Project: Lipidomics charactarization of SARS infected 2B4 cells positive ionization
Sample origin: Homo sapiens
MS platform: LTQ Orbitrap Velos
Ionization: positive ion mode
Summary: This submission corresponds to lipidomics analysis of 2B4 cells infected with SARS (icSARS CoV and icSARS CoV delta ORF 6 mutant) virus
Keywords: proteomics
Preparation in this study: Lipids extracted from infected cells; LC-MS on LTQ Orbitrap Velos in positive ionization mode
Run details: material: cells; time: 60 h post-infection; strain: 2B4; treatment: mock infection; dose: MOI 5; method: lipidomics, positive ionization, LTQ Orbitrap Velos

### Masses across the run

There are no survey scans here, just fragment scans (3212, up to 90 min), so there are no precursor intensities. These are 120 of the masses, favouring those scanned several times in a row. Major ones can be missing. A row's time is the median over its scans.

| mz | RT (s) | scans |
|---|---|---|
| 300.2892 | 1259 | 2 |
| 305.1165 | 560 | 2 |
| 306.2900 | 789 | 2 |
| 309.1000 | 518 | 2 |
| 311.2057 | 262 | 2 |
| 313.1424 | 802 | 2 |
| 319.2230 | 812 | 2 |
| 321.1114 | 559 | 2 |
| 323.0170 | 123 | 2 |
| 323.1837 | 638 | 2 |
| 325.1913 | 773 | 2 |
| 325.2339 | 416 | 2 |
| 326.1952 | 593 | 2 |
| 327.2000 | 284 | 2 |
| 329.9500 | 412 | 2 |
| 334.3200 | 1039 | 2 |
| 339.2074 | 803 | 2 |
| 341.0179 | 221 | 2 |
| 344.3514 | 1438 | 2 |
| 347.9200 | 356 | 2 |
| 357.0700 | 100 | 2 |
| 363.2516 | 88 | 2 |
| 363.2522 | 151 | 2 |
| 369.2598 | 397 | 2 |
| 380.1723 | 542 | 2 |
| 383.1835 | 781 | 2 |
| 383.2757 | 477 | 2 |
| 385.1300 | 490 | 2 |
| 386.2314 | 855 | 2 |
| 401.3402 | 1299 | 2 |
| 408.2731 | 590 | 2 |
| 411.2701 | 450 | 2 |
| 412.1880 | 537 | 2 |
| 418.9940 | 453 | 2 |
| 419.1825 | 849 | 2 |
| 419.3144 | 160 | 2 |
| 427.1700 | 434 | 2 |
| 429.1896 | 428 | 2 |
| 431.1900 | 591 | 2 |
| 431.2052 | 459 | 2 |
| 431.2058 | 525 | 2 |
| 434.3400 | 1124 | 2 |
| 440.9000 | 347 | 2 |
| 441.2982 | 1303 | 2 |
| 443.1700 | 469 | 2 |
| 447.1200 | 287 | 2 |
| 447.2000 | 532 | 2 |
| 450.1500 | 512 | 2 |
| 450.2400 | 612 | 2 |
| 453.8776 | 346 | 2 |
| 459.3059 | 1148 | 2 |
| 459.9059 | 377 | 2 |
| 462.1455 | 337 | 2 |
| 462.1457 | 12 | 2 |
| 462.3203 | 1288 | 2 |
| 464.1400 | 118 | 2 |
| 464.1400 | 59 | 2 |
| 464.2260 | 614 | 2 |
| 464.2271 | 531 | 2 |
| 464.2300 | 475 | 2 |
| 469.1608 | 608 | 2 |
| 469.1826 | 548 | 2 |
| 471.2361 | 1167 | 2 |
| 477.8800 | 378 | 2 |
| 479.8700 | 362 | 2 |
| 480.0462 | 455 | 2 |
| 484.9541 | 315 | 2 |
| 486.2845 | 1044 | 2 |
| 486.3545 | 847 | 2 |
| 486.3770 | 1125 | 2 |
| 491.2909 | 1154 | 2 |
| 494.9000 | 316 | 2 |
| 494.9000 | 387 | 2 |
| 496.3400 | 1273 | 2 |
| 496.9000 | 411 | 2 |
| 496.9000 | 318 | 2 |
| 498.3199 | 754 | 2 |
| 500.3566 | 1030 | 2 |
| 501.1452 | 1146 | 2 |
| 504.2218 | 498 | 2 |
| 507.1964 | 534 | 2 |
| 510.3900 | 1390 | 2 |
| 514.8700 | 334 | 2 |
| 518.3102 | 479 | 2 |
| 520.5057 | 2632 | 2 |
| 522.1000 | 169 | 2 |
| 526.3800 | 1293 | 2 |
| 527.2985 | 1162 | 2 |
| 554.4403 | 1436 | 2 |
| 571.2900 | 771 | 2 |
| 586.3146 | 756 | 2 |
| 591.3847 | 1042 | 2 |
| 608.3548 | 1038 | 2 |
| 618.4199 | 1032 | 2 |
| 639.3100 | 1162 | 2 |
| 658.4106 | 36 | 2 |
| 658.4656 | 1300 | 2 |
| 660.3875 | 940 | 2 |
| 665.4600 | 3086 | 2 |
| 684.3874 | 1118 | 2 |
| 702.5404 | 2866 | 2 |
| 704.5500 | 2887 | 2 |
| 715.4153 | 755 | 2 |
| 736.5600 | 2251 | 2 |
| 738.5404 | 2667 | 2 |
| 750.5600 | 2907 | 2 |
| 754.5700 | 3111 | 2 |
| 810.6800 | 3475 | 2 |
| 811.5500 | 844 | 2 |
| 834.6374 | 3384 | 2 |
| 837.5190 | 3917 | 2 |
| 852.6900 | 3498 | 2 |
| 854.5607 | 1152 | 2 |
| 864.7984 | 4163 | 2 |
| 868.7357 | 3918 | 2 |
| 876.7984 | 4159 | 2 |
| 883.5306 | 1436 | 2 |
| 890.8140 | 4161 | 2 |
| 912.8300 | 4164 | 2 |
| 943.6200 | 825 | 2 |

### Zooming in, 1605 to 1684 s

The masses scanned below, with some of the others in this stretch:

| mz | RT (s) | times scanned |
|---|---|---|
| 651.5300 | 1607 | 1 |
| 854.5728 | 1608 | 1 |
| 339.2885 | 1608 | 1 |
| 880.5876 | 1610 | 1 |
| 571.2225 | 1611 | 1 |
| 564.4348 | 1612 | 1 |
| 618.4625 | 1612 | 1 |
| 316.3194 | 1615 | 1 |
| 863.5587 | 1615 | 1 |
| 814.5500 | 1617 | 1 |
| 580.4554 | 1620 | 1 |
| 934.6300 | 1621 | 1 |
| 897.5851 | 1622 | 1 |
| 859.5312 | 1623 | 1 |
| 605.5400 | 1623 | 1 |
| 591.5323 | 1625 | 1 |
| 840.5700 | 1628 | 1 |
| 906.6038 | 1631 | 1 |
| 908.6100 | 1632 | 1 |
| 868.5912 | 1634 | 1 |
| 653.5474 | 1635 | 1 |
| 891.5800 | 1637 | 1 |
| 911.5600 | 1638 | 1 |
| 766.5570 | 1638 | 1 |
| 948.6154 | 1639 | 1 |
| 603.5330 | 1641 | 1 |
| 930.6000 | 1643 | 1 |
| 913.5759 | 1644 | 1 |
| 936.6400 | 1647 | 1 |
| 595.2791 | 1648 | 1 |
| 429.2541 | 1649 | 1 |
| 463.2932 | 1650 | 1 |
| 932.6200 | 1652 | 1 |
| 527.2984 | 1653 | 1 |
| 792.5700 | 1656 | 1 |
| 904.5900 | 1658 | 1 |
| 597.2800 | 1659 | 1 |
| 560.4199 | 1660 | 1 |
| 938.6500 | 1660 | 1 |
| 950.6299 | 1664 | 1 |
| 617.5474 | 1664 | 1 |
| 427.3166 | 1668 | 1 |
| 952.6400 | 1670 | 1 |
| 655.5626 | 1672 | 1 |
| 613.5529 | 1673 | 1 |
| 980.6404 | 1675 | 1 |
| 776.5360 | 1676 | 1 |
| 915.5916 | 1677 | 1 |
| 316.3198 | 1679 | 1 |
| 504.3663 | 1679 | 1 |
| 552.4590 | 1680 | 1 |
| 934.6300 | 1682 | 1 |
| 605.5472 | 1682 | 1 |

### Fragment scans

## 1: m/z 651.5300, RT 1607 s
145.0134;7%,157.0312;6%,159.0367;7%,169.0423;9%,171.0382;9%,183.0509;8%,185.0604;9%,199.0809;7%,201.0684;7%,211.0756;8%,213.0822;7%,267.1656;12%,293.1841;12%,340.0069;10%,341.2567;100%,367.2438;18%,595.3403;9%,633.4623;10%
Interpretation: Ion formula probably C43H71O4+. This scan alone may not settle the call. Some main peaks are unassigned, so the spectrum may be mixed.

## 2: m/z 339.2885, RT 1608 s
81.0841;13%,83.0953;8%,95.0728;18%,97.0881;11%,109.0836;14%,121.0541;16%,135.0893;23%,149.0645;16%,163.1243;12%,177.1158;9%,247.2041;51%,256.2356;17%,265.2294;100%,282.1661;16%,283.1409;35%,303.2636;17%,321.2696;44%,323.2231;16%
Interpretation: Ion formula probably C21H39O3+. This scan alone may not settle the call. Some main peaks are unassigned, so the spectrum may be mixed.

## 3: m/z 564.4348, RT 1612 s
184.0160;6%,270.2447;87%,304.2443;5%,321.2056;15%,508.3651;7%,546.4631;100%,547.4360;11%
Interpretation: Composition C30H63NO6P+; not identified further. Estimated probability 0.97. Class: Glycerophospholipids. This scan alone may not settle the call.
Peak assignments: m/z 270.2447 C16H32NO2+

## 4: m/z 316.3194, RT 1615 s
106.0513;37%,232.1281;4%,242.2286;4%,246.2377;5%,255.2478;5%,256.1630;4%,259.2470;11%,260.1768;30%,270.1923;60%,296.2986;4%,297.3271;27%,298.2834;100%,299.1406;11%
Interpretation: Ion formula probably C19H42NO2+. This scan alone may not settle the call.

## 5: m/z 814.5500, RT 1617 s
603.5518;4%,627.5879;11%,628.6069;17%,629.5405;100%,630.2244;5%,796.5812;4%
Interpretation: Likely the lipid PS 36:0 (C42H82NO10P, [M+Na]+). This ion alone may not settle the call. Estimated probability 0.73.

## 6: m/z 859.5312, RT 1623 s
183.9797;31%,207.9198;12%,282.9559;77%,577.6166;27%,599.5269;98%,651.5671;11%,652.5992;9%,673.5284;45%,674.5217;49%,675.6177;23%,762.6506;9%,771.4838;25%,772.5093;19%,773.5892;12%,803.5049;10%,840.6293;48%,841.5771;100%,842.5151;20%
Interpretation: Ion formula probably C45H80O13P+. This scan alone may not settle the call.

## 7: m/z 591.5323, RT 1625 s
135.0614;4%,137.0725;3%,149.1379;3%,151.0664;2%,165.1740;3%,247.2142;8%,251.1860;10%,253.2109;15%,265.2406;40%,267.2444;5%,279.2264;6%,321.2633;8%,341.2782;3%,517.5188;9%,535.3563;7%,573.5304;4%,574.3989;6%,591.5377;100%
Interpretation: Ion formula probably C38H71O4+. This scan alone may not settle the call.

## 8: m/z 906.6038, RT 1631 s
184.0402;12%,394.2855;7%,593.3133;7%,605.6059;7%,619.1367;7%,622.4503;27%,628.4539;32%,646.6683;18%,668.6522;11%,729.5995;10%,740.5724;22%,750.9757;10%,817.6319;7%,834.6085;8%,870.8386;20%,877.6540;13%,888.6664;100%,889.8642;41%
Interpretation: Ion formula probably C47H89NO13P+. This ion alone may not settle the call. Some main peaks are unassigned, so the spectrum may be mixed.

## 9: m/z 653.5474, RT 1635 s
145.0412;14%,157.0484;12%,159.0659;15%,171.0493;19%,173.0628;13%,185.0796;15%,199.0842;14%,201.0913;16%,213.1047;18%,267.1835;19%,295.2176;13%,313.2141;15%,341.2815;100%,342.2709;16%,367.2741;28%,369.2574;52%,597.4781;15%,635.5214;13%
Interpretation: Composition C43H73O4+; not identified further. This scan alone may not settle the call.

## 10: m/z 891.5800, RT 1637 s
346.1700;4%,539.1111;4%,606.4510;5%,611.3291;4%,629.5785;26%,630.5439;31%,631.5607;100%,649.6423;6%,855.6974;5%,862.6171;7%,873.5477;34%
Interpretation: Tentatively the lipid PI 38:2 (C47H87O13P, [M+H]+). This ion alone may not settle the call. Estimated probability 0.69.

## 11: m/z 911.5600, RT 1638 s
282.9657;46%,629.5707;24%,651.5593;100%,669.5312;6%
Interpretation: Likely the lipid PI 38:3 (C47H85O13P, [M+Na]+). This scan alone may not settle the call. Estimated probability 0.72.

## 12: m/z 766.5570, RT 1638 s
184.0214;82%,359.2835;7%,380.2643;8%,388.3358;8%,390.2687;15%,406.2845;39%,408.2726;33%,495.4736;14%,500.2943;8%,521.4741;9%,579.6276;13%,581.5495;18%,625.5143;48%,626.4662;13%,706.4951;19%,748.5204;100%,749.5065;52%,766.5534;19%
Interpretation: Ion formula probably C40H81NO10P+. This scan alone may not settle the call. Estimated probability 0.73.
Peak assignments: m/z 766.5534 C40H81NO10P+ (precursor); m/z 706.4951 C37H73NO9P+ (loss of C3H8O); m/z 625.5143 C34H74O7P+; m/z 581.5495 C37H73O4+; m/z 500.2943 C22H47NO9P+; m/z 380.2643 C18H38NO7+

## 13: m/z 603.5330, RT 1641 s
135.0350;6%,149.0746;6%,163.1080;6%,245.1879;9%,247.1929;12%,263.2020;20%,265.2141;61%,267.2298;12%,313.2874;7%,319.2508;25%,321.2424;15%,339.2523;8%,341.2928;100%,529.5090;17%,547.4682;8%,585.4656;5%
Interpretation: Ion formula probably C39H71O4+. This scan alone may not settle the call.

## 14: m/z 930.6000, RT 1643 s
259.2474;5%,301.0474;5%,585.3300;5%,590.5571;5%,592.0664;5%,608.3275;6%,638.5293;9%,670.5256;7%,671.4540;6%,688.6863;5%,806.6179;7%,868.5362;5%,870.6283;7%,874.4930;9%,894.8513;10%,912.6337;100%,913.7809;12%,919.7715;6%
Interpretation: Ion formula probably C49H89NO13P+. This ion alone may not settle the call. Some main peaks are unassigned, so the spectrum may be mixed.

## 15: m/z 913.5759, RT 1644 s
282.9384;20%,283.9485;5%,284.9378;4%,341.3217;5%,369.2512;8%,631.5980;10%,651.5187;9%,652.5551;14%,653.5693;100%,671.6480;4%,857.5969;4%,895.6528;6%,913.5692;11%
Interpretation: Likely formula C47H87O13P ([M+Na]+, ion C47H87NaO13P+). This scan alone may not settle the call. Estimated probability 0.76.
Peak assignments: m/z 913.5692 C47H87NaO13P+ (precursor); m/z 341.3217 C25H41+

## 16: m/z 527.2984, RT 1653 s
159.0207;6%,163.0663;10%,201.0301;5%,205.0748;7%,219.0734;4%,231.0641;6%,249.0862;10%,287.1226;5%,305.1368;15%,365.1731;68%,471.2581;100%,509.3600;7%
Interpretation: Ion formula probably C31H43O7+. This scan alone may not settle the call. Some main peaks are unassigned, so the spectrum may be mixed.

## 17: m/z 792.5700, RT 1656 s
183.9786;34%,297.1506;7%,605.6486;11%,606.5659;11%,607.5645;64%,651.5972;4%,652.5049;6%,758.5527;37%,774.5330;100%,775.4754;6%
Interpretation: PS 36:0, C42H82NO10P, [M+H]+; phosphatidylserine by its class-specific fragments.
Peak assignments: m/z 651.5972 C41H79O5+; m/z 607.5645 C39H75O4+

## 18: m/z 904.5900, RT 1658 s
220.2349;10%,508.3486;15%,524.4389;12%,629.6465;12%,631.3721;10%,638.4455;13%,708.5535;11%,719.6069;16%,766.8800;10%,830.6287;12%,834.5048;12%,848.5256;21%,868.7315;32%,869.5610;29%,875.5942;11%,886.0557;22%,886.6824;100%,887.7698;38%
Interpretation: Ion formula probably C47H87NO13P+. This scan alone may not settle the call. Some main peaks are unassigned, so the spectrum may be mixed.

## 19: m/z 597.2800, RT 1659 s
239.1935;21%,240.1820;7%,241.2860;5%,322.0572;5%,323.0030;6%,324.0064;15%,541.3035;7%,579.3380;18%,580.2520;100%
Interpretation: Mass differences fit NH3 to 580.2520. Formula candidates: C32H39F2N4O5+ 0.13; C34H41F3N2O2P+ 0.13.

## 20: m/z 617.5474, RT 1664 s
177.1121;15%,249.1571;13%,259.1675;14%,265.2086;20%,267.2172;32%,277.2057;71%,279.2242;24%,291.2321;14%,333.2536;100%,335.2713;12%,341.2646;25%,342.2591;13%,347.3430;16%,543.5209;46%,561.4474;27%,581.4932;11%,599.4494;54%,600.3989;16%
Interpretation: Ion formula probably C40H73O4+. This scan alone may not settle the call.

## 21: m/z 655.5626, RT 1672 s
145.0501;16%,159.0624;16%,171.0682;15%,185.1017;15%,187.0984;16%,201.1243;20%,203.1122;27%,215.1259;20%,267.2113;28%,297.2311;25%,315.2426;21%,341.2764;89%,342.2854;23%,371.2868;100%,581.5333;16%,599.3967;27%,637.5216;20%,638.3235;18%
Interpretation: Composition C43H75O4+; not identified further. This scan alone may not settle the call. Some main peaks are unassigned, so the spectrum may be mixed.

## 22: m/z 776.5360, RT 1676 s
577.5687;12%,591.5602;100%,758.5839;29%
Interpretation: Ion formula probably C41H79NO10P+. This scan alone may not settle the call. Estimated probability 0.68.

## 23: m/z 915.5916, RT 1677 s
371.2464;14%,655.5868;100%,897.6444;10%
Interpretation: Tentatively the lipid PI 40:4 (C49H87O13P, [M+H]+). This scan alone may not settle the call. Estimated probability 0.69.

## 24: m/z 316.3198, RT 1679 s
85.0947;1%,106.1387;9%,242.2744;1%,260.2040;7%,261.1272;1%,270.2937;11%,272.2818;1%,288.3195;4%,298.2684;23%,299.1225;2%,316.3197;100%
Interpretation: Ion formula probably C19H42NO2+. This scan alone may not settle the call.

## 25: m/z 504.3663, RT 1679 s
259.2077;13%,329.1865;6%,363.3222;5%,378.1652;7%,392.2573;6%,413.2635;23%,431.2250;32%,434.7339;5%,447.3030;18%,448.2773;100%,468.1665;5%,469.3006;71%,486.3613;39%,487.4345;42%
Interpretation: Ion formula probably C30H50NO5+. This scan alone may not settle the call. Some main peaks are unassigned, so the spectrum may be mixed.

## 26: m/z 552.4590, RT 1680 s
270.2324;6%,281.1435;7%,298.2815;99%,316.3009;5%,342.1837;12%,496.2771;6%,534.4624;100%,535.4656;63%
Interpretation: Ion formula probably C33H62NO5+. This scan alone may not settle the call. Some main peaks are unassigned, so the spectrum may be mixed.

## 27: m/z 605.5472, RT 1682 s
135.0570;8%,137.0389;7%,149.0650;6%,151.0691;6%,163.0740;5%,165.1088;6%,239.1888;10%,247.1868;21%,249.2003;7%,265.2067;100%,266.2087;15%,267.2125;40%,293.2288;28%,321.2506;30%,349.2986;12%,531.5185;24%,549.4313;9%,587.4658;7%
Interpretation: Ion formula probably C39H73O4+. This scan alone may not settle the call.

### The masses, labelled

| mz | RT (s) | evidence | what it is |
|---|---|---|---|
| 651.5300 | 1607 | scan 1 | tentatively C43H71O4+ (the spectrum may be mixed) |
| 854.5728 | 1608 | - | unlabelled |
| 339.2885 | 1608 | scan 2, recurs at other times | tentatively C21H39O3+ (the spectrum may be mixed) (perhaps background, or a peak's tail) |
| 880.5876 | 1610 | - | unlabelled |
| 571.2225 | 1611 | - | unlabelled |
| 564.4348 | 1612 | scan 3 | probably C30H63NO6P+ |
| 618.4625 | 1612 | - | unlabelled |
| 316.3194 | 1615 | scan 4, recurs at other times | tentatively C19H42NO2+ (perhaps background, or a peak's tail) |
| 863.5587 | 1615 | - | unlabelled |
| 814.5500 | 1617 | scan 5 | likely PS 36:0, C42H82NO10P [M+Na]+ |
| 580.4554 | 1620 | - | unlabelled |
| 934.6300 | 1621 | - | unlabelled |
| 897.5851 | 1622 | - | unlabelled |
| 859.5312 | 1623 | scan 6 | tentatively C45H80O13P+ |
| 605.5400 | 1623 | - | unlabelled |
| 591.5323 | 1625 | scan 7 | tentatively C38H71O4+ |
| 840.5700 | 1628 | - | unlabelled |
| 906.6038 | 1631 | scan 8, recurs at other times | tentatively C47H89NO13P+ (the spectrum may be mixed) (perhaps background, or a peak's tail) |
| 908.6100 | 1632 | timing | probably [M+NH4]+ of the molecule that gives 891.5800 (tentatively PI 38:2) |
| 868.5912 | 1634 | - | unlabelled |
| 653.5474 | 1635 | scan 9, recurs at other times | probably C43H73O4+ (perhaps background, or a peak's tail) |
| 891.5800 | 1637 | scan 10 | tentatively PI 38:2, C47H87O13P [M+H]+ |
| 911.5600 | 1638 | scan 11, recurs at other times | likely PI 38:3, C47H85O13P [M+Na]+ (perhaps background, or a peak's tail) |
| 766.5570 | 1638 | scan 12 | tentatively C40H81NO10P+ |
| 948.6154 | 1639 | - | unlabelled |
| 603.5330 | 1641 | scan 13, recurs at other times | tentatively C39H71O4+ (perhaps background, or a peak's tail) |
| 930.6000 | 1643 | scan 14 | tentatively C49H89NO13P+ (the spectrum may be mixed) |
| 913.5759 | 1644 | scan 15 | probably C47H87O13P [M+Na]+ |
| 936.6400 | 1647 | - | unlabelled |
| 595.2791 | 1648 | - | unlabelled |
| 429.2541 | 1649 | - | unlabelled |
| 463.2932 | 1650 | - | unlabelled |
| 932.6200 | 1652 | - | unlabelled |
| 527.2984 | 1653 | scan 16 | tentatively C31H43O7+ (the spectrum may be mixed) |
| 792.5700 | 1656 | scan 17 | PS 36:0, C42H82NO10P [M+H]+ |
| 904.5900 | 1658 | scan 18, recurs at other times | tentatively C47H87NO13P+ (the spectrum may be mixed) (perhaps background, or a peak's tail) |
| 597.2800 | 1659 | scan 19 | unlabelled |
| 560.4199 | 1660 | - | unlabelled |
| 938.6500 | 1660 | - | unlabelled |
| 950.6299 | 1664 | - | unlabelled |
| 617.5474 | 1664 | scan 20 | tentatively C40H73O4+ |
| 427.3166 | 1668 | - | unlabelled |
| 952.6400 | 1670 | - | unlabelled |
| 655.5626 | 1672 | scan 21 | probably C43H75O4+ (the spectrum may be mixed) |
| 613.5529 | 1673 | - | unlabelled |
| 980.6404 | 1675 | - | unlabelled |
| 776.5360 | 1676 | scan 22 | tentatively C41H79NO10P+ |
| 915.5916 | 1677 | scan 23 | tentatively PI 40:4, C49H87O13P [M+H]+ |
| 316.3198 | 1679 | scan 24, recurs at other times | tentatively C19H42NO2+ (perhaps background, or a peak's tail) |
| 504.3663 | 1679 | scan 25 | tentatively C30H50NO5+ (the spectrum may be mixed) |
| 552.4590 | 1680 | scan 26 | tentatively C33H62NO5+ (the spectrum may be mixed) |
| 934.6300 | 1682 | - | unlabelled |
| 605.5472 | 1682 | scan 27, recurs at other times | tentatively C39H73O4+ (perhaps background, or a peak's tail) |

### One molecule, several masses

- At 1637 s, 2 masses probably come from one molecule, tentatively PI 38:2 (C47H87O13P): 891.5800 [M+H]+ and 908.6100 [M+NH4]+.